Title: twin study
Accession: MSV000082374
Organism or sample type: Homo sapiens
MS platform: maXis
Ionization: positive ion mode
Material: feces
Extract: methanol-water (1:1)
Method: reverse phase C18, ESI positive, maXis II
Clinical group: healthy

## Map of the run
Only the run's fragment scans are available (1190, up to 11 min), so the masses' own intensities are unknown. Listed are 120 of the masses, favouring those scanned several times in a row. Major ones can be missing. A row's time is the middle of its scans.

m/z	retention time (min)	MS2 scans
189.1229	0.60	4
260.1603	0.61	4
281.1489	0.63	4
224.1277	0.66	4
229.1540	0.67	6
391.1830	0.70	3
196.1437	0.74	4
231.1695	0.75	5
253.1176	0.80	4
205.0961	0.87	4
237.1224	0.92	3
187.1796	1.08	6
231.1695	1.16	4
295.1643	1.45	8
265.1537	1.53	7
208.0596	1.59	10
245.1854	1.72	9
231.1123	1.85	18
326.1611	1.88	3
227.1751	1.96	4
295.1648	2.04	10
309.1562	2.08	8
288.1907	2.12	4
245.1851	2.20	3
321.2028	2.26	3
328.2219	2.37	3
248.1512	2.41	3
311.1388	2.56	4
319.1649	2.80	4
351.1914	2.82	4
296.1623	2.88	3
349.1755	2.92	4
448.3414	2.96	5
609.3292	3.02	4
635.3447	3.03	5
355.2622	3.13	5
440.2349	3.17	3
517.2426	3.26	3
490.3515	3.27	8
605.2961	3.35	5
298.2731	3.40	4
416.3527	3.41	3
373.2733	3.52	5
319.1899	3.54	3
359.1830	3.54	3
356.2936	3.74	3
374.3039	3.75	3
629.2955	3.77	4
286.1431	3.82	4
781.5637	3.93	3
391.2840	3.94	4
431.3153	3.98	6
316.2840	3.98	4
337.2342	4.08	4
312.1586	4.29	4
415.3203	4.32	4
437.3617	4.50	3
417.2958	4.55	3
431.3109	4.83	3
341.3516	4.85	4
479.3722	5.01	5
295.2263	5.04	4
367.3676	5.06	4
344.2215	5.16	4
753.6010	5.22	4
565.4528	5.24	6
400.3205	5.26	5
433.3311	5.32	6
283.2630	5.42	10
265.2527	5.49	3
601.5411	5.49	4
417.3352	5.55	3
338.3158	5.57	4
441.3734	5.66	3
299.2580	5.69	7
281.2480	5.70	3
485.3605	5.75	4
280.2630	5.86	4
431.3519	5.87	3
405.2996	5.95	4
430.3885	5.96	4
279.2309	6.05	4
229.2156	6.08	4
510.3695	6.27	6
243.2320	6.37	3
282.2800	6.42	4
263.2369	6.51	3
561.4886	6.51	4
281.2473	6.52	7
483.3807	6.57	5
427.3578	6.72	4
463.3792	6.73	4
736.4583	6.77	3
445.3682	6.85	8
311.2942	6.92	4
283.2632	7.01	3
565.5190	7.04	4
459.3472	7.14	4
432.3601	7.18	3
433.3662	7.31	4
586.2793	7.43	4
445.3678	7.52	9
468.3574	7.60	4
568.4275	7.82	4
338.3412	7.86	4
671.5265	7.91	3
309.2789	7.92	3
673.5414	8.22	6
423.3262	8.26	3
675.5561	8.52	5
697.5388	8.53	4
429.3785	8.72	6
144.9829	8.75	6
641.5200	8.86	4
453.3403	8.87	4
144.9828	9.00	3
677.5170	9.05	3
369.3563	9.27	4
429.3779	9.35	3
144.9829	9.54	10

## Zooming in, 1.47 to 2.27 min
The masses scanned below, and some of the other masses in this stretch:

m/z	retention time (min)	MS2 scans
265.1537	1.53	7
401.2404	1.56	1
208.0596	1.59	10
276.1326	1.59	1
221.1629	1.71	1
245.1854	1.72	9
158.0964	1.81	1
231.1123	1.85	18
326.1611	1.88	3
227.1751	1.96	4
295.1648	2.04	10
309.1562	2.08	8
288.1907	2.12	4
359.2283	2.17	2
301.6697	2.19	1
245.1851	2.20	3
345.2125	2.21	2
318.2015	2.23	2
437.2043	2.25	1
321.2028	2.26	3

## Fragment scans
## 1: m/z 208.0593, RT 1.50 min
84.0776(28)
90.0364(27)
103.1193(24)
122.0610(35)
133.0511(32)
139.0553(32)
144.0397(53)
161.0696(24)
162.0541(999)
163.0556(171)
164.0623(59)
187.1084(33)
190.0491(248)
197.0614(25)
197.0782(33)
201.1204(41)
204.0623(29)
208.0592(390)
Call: Ion C10H10NO4+, likely [M+H]+ of C10H9NO4; structure open. A better scan would help confirm this.
Fragment ions: 162.0541 = C9H8NO2+; 190.0491 = C10H8NO3+; 208.0592 = precursor
Possible structures for C10H9NO4 [M+H]+ (probability): 2-(6-hydroxy-2-oxo-1,3-dihydroindol-3-yl)acetic acid, O=C(O)CC1C(=O)Nc2cc(O)ccc21 15%; 2-(5-hydroxy-2-oxo-1,3-dihydroindol-3-yl)acetic acid, O=C(O)CC1C(=O)Nc2ccc(O)cc21 (in silico) 6%; none of these 79%

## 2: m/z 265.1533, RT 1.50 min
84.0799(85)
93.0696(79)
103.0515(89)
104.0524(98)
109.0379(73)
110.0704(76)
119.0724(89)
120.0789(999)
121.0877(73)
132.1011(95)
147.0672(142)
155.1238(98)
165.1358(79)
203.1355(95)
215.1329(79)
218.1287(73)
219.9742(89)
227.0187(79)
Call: Ion formula probably C14H21N2O3+.
Fragment ions: 84.0799 = C5H10N+; 93.0696 = C7H9+; 109.0379 = C5H5N2O+; 120.0789 = C8H10N+; 132.1011 = C6H14NO2+

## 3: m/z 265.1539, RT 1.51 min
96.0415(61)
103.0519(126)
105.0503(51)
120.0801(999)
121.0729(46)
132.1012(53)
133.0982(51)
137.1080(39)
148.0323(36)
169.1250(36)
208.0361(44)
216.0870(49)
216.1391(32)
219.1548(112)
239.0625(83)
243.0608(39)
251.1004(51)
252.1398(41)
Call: Ion formula probably C14H21N2O3+.
Fragment ions: 120.0801 = C8H10N+; 132.1012 = C6H14NO2+

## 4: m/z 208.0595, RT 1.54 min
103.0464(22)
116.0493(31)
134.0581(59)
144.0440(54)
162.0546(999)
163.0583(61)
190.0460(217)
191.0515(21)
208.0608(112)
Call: Ion C10H10NO4+, likely [M+H]+ of C10H9NO4; structure open. A better scan would help confirm this.
Fragment ions: 134.0581 = C8H8NO+; 144.0440 = C9H6NO+; 162.0546 = C9H8NO2+; 208.0608 = precursor

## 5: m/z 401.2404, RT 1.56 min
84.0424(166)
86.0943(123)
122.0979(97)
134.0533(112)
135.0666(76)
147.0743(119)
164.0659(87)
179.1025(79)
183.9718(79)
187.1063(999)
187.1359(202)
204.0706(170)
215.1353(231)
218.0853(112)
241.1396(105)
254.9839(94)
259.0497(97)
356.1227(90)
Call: Ion formula probably C18H33N4O6+. A better scan would help confirm this.
Fragment ions: 147.0743 = C5H11N2O3+; 164.0659 = C4H10N3O4+; 179.1025 = C6H15N2O4+; 187.1063 = C8H15N2O3+

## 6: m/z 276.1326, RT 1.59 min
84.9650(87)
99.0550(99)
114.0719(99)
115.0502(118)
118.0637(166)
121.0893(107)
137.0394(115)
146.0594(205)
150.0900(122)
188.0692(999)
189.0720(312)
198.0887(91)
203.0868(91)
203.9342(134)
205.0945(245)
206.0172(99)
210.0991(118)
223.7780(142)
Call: Ion C14H18N3O3+, likely [M+H]+ of C14H17N3O3; structure open. A better scan would help confirm this.
Fragment ions: 99.0550 = C4H7N2O+; 115.0502 = C4H7N2O2+; 118.0637 = C8H8N+; 146.0594 = C9H8NO+; 150.0900 = C9H12NO+; 188.0692 = C11H10NO2+; 198.0887 = C13H12NO+; 205.0945 = C11H13N2O2+
Possible structures for C14H17N3O3 [M+H]+ (probability): Alanyl-tryptophan, CC(N)C(=O)NC(Cc1c[nH]c2ccccc12)C(=O)O 32%; 2-(3-aminopropanoylamino)-3-(1H-indol-3-yl)propanoic acid, NCCC(=O)NC(Cc1c[nH]c2ccccc12)C(=O)O (in silico) 3%; none of these 65%

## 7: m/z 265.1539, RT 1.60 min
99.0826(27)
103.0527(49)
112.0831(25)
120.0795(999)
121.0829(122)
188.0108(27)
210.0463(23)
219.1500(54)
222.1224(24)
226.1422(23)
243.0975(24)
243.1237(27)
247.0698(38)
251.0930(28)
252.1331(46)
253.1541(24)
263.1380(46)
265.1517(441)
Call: Ion C14H21N2O3+, likely [M+H]+ of C14H20N2O3; structure open. A better scan would help confirm this.
Fragment ions: 103.0527 = C8H7+; 120.0795 = C8H10N+; 265.1517 = precursor

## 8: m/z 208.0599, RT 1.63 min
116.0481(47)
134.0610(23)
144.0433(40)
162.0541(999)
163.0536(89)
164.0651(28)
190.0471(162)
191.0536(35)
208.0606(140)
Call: Ion C10H10NO4+, likely [M+H]+ of C10H9NO4; structure open. A better scan would help confirm this.
Fragment ions: 116.0481 = C8H6N+; 144.0433 = C9H6NO+; 162.0541 = C9H8NO2+; 190.0471 = C10H8NO3+; 208.0606 = precursor

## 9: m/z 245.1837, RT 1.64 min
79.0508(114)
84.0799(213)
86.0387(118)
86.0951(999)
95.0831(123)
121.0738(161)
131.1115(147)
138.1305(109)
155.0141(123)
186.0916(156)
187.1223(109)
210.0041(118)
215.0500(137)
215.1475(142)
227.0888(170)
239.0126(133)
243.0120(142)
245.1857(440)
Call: The ion is C12H25N2O3+. A better scan would help confirm this.

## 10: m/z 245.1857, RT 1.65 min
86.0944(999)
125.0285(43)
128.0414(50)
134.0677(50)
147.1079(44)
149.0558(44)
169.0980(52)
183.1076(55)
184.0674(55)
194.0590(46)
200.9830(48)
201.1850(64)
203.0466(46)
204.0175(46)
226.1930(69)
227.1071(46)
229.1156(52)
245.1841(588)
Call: Ion C12H25N2O3+, likely [M+H]+ of C12H24N2O3; structure open. A better scan would help confirm this.
Fragment ions: 86.0944 = C5H12N+; 245.1841 = precursor
Possible structures for C12H24N2O3 [M+H]+ (probability): Leucylleucine, CC(C)CC(N)C(=O)NC(CC(C)C)C(=O)O 13%; H-Leu-Ile-OH, CCC(C)C(NC(=O)C(N)CC(C)C)C(=O)O 8%; H-Ile-Leu-OH, CCC(C)C(N)C(=O)NC(CC(C)C)C(=O)O 3%; none of these 76%

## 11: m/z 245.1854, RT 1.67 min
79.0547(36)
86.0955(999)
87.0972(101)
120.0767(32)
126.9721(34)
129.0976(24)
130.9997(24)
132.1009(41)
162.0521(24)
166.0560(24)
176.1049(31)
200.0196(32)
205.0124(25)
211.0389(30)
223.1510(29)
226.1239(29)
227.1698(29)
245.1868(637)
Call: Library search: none. Formula candidates: C12H25N2O3+ 0.19. Low-mass fragments fit 86.0955 C5H12N+. Commonly read as 86.0955 (leucine or isoleucine immonium), though other structures fit.

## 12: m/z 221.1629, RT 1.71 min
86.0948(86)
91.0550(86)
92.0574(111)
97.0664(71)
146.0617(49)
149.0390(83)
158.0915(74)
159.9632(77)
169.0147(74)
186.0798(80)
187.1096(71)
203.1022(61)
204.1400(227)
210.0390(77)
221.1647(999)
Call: The ion is C13H21N2O+. A better scan would help confirm this.

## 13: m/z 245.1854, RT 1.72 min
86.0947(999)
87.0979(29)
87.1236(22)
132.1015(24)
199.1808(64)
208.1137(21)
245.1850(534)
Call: Ion C12H25N2O3+, likely [M+H]+ of C12H24N2O3; structure open. Class: Carboxylic acids and derivatives. A better scan would help confirm this.
Fragment ions: 86.0947 = C5H12N+; 199.1808 = C11H23N2O+; 245.1850 = precursor
Possible structures for C12H24N2O3 [M+H]+ (probability): Leucylleucine, CC(C)CC(N)C(=O)NC(CC(C)C)C(=O)O 20%; H-Leu-Ile-OH, CCC(C)C(NC(=O)C(N)CC(C)C)C(=O)O 9%; none of these 71%

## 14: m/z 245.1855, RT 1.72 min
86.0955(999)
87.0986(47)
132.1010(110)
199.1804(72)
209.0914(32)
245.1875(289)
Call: Likely H-Ile-Leu-OH, CCC(C)C(N)C(=O)NC(CC(C)C)C(=O)O or a close isomer (C12H24N2O3, [M+H]+).
Fragment ions: 86.0955 = C5H12N+; 132.1010 = C6H14NO2+; 199.1804 = C11H23N2O+

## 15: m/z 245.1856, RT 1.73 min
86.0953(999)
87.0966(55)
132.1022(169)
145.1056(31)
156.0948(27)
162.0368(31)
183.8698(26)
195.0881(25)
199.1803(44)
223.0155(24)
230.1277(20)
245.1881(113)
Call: Ion C12H25N2O3+, likely [M+H]+ of C12H24N2O3; structure open.
Fragment ions: 86.0953 = C5H12N+; 132.1022 = C6H14NO2+; 199.1803 = C11H23N2O+
Possible structures for C12H24N2O3 [M+H]+ (probability): Isoleucylisoleucine, CCC(C)C(N)C(=O)NC(C(=O)O)C(C)CC 6%; Leucylleucine, CC(C)CC(N)C(=O)NC(CC(C)C)C(=O)O 5%; H-Leu-Ile-OH, CCC(C)C(NC(=O)C(N)CC(C)C)C(=O)O 5%; H-Ile-Leu-OH, CCC(C)C(N)C(=O)NC(CC(C)C)C(=O)O 4%; none of these 80%

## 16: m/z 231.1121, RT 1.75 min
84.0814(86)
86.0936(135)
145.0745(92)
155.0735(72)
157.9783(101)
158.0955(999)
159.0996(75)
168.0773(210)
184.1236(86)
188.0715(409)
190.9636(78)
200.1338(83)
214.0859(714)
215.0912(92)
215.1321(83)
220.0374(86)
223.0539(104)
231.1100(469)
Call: Ion C13H15N2O2+, likely [M+H]+ of C13H14N2O2; structure open.
Fragment ions: 84.0814 = C5H10N+; 145.0745 = C9H9N2+; 158.0955 = C11H12N+; 214.0859 = C13H12NO2+; 231.1100 = precursor
Possible structures for C13H14N2O2 [M+H]+ (probability): Tetrahydroharman-3-carboxylic acid, CC1NC(C(=O)O)Cc2c1[nH]c1ccccc21 10%; none of these 90%

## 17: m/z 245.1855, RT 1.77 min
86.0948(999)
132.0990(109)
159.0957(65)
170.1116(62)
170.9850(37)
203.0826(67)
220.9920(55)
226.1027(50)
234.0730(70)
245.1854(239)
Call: Ion C12H25N2O3+, likely [M+H]+ of C12H24N2O3; structure open.
Fragment ions: 86.0948 = C5H12N+; 245.1854 = precursor
Possible structures for C12H24N2O3 [M+H]+ (probability): Leucylleucine, CC(C)CC(N)C(=O)NC(CC(C)C)C(=O)O 47%; H-Leu-Ile-OH, CCC(C)C(NC(=O)C(N)CC(C)C)C(=O)O 4%; none of these 49%

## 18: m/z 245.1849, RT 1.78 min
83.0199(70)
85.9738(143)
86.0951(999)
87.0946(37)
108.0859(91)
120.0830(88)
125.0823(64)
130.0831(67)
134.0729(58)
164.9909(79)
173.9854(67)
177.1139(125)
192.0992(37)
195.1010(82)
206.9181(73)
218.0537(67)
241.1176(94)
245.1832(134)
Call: Ion C12H25N2O3+, likely [M+H]+ of C12H24N2O3; structure open.
Fragment ions: 86.0951 = C5H12N+; 245.1832 = precursor
Possible structures for C12H24N2O3 [M+H]+ (probability): Leucylleucine, CC(C)CC(N)C(=O)NC(CC(C)C)C(=O)O 13%; H-Leu-Ile-OH, CCC(C)C(NC(=O)C(N)CC(C)C)C(=O)O 4%; none of these 83%

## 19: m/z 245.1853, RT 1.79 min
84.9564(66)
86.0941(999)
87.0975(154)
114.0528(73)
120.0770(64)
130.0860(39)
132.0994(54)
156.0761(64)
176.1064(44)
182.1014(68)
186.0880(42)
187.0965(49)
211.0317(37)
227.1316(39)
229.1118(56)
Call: The ion is C12H25N2O3+. A better scan would help confirm this. Some main peaks are unassigned, so the spectrum may be mixed.

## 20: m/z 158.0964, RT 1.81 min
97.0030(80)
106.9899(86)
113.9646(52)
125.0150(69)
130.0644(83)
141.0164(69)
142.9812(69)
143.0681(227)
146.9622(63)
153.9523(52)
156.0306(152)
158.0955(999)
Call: Ion formula probably C11H12N+. A better scan would help confirm this.

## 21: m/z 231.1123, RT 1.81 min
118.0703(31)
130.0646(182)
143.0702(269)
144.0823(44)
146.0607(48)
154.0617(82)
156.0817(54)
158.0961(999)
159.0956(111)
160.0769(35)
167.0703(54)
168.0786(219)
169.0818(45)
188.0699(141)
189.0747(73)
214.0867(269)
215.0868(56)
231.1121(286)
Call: [M+H]+ of C13H14N2O2, probably Tetrahydroharman-3-carboxylic acid, CC1NC(C(=O)O)Cc2c1[nH]c1ccccc21. A better scan would help confirm this.
Fragment ions: 130.0646 = C9H8N+ indolylmethyl (quinolinium); 158.0961 = C11H12N+; 168.0786 = C12H10N+; 188.0699 = C11H10NO2+; 231.1121 = precursor
Possible structures for C13H14N2O2 [M+H]+ (probability): Tetrahydroharman-3-carboxylic acid, CC1NC(C(=O)O)Cc2c1[nH]c1ccccc21 77%; none of these 23%

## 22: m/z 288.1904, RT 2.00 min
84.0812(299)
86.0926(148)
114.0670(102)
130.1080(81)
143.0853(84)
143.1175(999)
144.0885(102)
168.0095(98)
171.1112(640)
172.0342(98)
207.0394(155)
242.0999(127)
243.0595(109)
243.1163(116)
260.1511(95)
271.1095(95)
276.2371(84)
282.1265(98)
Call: Ion formula probably C13H26N3O4+. A better scan would help confirm this.
Fragment ions: 84.0812 = C5H10N+; 143.0853 = C11H11+; 143.1175 = C7H15N2O+; 171.1112 = C8H15N2O2+
Possible structures for C13H25N3O4 [M+H]+ (probability): Gly-Ile-Val, CCC(C)C(NC(=O)CN)C(=O)NC(C(=O)O)C(C)C 12%; Gly-Val-Ile, CCC(C)C(NC(=O)C(NC(=O)CN)C(C)C)C(=O)O 8%; Gly-Val-Leu, CC(C)CC(NC(=O)C(NC(=O)CN)C(C)C)C(=O)O 4%; none of these 76%

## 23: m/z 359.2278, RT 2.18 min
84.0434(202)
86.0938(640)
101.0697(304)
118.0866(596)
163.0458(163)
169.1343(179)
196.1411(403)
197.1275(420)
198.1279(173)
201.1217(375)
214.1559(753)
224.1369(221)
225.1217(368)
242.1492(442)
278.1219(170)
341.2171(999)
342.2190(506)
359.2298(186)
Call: Ion formula probably C16H31N4O5+.
Fragment ions: 84.0434 = C4H6NO+; 101.0697 = C4H9N2O+; 118.0866 = C5H12NO2+; 197.1275 = C10H17N2O2+; 201.1217 = C9H17N2O3+; 214.1559 = C15H20N+; 224.1369 = C11H18N3O2+; 225.1217 = C11H17N2O3+; 242.1492 = C11H20N3O3+; 341.2171 = C16H29N4O4+; 359.2298 = precursor

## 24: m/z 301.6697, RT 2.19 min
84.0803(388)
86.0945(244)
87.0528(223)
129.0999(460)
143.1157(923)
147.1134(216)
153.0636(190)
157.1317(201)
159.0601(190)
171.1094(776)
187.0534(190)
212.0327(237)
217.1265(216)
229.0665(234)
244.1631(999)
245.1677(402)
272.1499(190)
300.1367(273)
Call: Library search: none. No confident formula. Low-mass fragments fit 86.0945 C5H12N+, 84.0803 C5H10N+. Commonly read as 86.0945 (leucine or isoleucine immonium), 84.0803 (lysine or pipecolate immonium), though other structures fit.

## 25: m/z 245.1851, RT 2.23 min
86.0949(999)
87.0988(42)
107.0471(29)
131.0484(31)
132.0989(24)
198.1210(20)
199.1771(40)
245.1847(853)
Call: Ion C12H25N2O3+, likely [M+H]+ of C12H24N2O3; structure open. Class: Carboxylic acids and derivatives.
Fragment ions: 86.0949 = C5H12N+; 245.1847 = precursor
Possible structures for C12H24N2O3 [M+H]+ (probability): Isoleucylisoleucine, CCC(C)C(N)C(=O)NC(C(=O)O)C(C)CC 6%; Leucylleucine, CC(C)CC(N)C(=O)NC(CC(C)C)C(=O)O 5%; H-Leu-Ile-OH, CCC(C)C(NC(=O)C(N)CC(C)C)C(=O)O 5%; H-Ile-Leu-OH, CCC(C)C(N)C(=O)NC(CC(C)C)C(=O)O 4%; none of these 80%

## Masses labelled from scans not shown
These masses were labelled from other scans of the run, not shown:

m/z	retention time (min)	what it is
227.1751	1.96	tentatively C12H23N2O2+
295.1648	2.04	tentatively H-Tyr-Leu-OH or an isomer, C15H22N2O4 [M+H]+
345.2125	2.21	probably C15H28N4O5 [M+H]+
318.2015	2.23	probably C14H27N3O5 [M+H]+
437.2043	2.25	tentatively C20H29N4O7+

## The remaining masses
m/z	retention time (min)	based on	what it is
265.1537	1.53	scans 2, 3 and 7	probably C14H20N2O3 [M+H]+
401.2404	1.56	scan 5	tentatively C18H33N4O6+
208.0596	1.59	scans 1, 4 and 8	probably C10H9NO4 [M+H]+
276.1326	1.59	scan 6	probably C14H17N3O3 [M+H]+
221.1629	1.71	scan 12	probably C13H21N2O+
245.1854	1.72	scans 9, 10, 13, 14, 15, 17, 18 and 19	likely H-Ile-Leu-OH or an isomer, C12H24N2O3 [M+H]+
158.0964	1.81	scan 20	tentatively C11H12N+
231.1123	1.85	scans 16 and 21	likely Tetrahydroharman-3-carboxylic acid, C13H14N2O2 [M+H]+
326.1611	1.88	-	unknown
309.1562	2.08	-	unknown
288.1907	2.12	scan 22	tentatively C13H26N3O4+
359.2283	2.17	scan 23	tentatively C16H31N4O5+
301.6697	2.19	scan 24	unknown
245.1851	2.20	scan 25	probably C12H24N2O3 [M+H]+
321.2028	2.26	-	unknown